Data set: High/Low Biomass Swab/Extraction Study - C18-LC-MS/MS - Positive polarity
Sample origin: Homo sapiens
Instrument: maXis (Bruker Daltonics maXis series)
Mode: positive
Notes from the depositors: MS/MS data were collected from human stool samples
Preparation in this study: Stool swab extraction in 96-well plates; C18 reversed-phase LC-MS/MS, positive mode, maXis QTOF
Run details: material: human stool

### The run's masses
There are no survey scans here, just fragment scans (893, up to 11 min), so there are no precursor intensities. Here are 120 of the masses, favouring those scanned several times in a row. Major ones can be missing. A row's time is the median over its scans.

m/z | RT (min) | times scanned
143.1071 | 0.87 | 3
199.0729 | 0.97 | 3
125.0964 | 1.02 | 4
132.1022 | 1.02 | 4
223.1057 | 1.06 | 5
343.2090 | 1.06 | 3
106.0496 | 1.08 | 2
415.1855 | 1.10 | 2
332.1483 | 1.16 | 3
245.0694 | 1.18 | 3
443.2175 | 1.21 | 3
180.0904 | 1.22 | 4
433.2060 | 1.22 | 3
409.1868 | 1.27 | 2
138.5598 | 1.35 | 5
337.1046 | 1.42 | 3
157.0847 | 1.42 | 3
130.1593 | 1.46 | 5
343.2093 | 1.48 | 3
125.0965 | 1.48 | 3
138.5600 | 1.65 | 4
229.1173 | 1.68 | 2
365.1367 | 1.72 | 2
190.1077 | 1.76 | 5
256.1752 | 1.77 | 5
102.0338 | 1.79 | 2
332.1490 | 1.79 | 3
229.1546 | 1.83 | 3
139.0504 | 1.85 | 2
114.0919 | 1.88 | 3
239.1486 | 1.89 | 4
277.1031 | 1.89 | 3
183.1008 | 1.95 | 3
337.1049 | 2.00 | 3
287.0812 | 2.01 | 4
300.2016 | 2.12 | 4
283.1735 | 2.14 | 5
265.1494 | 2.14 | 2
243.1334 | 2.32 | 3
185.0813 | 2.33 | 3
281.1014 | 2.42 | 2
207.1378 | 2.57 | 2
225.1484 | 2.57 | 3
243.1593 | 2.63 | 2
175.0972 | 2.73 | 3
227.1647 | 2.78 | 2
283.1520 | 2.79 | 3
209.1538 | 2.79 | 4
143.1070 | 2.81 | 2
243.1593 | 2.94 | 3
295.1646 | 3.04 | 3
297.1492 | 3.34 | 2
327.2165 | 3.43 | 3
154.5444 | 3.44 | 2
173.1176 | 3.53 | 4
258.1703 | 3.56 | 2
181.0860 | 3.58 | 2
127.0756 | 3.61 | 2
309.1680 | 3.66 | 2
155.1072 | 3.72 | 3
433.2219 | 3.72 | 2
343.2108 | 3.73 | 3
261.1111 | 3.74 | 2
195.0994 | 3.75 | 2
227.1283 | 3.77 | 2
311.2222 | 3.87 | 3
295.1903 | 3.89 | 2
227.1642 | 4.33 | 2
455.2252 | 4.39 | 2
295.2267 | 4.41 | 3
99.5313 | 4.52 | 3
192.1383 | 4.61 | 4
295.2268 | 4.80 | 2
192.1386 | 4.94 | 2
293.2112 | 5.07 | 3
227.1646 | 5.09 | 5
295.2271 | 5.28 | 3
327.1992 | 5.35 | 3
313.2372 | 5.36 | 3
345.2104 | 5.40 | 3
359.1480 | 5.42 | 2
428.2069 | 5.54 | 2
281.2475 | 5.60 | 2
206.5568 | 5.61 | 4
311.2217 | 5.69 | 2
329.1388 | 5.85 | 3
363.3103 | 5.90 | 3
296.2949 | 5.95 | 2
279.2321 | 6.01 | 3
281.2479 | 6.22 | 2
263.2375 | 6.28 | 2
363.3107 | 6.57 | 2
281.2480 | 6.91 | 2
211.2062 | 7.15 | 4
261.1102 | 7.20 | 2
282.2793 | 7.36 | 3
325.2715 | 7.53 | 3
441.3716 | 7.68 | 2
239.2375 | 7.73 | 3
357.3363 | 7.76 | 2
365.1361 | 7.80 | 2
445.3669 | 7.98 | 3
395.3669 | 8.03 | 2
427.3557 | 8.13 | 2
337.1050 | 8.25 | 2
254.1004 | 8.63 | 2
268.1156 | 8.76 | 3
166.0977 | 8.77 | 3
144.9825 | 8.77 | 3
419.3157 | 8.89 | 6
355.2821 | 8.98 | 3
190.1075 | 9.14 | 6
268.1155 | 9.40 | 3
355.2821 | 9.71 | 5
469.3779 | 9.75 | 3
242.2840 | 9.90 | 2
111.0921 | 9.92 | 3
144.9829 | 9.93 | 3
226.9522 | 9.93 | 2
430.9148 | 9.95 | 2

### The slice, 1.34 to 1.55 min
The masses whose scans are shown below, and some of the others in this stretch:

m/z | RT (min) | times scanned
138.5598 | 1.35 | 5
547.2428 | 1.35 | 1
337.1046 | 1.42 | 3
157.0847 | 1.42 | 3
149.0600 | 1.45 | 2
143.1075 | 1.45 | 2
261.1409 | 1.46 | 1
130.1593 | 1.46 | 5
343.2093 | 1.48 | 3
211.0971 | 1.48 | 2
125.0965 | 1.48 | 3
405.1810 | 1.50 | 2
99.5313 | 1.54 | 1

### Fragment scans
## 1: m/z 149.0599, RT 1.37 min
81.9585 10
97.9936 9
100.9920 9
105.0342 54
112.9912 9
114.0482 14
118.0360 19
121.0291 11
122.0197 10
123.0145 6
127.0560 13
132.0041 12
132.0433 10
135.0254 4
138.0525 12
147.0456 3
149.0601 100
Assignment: Likely formula C9H8O2 ([M+H]+, ion C9H9O2+).

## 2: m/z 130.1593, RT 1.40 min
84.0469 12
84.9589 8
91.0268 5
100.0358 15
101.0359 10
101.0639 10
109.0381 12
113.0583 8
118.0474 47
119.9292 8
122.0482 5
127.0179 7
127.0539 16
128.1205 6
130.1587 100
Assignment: Ion formula probably C8H20N+.

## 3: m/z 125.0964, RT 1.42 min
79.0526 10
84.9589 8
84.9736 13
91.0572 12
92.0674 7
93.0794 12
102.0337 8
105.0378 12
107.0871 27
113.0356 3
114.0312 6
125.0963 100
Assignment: Ion formula probably C8H13O+.

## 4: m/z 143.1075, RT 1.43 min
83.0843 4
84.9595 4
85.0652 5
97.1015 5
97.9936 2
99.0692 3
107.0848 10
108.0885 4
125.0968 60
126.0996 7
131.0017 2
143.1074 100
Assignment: Likely formula C8H14O2 ([M+H]+, ion C8H15O2+). A better scan would help confirm this.
Fragment ions: 83.0843: C6H11+; 85.0652: C5H9O+; 97.1015: C7H13+; 107.0848: C8H11+; 125.0968: C8H13O+; 143.1074: C8H15O2+ (precursor)

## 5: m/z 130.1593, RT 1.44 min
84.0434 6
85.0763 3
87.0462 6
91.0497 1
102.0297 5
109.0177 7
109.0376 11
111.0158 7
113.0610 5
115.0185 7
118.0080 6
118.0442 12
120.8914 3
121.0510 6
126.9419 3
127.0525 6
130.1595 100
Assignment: Ion formula probably C8H20N+.

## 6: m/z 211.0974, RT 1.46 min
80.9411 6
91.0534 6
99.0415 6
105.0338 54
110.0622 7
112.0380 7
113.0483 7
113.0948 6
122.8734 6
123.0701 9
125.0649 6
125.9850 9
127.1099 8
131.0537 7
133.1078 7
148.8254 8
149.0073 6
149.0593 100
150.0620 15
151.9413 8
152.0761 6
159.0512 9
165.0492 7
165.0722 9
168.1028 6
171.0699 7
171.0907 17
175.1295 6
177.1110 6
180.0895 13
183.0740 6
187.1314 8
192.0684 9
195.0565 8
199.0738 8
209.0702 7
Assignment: Likely formula C11H14O4 ([M+H]+, ion C11H15O4+).
Fragment ions: 91.0534: C7H7+; 105.0338: C7H5O+; 113.0948: C7H13O+; 149.0593: C9H9O2+
Candidates for C11H14O4 [M+H]+, with the chance of each: 2-(2-Hydroxyethoxy)ethyl benzoate, O=C(OCCOCCO)c1ccccc1, p=0.38; none of these, p=0.62

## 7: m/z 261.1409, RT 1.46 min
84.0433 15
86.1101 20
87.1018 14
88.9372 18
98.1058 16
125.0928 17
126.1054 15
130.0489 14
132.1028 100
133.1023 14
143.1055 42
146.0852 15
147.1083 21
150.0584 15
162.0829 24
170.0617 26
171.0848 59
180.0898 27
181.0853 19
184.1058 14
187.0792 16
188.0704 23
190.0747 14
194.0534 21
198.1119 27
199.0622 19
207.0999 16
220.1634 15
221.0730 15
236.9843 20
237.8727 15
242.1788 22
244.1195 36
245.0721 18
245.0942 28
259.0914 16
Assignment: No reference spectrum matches. No formula scored well. By mass alone: 133.1023 C10H13+.

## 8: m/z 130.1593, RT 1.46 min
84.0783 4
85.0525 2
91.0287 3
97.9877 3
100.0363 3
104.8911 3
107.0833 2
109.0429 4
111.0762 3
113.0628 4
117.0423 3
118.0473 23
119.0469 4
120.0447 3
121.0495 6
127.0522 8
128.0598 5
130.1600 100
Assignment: Ion formula probably C8H20N+.

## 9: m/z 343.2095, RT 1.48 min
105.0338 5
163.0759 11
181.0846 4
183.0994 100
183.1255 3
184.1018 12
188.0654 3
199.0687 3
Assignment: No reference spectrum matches. No formula scored well.

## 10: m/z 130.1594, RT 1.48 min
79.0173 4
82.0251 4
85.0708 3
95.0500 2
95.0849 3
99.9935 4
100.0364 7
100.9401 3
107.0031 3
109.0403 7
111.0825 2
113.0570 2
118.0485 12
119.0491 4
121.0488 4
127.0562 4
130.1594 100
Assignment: Ion formula probably C8H20N+.

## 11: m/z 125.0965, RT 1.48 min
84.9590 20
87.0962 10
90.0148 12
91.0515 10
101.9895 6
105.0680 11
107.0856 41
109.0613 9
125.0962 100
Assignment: Ion formula probably C8H13O+. A better scan would help confirm this.

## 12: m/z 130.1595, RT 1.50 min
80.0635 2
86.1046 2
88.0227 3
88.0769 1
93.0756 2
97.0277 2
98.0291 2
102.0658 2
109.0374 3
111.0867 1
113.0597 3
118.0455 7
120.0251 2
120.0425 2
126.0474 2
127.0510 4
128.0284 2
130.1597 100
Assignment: Ion formula probably C8H20N+.

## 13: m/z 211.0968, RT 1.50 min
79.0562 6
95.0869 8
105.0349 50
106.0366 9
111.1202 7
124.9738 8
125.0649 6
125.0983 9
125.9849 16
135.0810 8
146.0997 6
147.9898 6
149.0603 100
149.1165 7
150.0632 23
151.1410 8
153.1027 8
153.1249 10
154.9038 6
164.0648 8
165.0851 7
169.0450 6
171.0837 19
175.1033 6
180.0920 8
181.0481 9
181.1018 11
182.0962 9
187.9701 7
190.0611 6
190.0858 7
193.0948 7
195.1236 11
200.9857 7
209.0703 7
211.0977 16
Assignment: Likely formula C11H14O4 ([M+H]+, ion C11H15O4+).
Fragment ions: 95.0869: C7H11+; 105.0349: C7H5O+; 135.0810: C9H11O+; 149.0603: C9H9O2+; 181.0481: C9H9O4+; 211.0977: C11H15O4+ (precursor)
Candidates for C11H14O4 [M+H]+, with the chance of each: 2-(2-Hydroxyethoxy)ethyl benzoate, O=C(OCCOCCO)c1ccccc1, p=0.37; none of these, p=0.63

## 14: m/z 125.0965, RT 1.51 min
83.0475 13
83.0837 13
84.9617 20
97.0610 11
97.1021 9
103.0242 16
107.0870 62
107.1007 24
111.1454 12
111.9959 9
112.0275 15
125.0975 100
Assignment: Likely formula C8H12O ([M+H]+, ion C8H13O+).

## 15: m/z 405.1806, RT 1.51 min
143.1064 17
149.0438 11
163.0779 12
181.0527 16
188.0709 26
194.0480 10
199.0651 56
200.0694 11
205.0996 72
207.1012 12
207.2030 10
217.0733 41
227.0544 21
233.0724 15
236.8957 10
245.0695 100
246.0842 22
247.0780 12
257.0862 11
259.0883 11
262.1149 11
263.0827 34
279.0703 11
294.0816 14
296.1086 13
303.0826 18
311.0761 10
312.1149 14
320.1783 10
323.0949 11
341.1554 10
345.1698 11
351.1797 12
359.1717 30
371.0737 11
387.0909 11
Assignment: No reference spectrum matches. Tentative formulas, best first: C16H29N4O6S+ 0.10.

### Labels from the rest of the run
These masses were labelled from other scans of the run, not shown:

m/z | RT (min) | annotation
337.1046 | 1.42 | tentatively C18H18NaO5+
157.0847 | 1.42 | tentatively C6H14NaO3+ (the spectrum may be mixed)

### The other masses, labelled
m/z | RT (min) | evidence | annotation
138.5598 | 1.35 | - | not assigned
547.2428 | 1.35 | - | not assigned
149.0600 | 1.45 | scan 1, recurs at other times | probably C9H8O2 [M+H]+ (perhaps background, or a peak's tail)
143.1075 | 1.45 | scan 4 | probably C8H14O2 [M+H]+
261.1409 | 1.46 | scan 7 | not assigned
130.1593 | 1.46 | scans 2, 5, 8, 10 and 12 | tentatively C8H20N+
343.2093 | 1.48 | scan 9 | not assigned
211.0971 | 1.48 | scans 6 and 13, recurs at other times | probably C11H14O4 [M+H]+ (perhaps background, or a peak's tail)
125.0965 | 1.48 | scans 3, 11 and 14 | probably C8H12O [M+H]+
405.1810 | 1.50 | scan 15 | not assigned
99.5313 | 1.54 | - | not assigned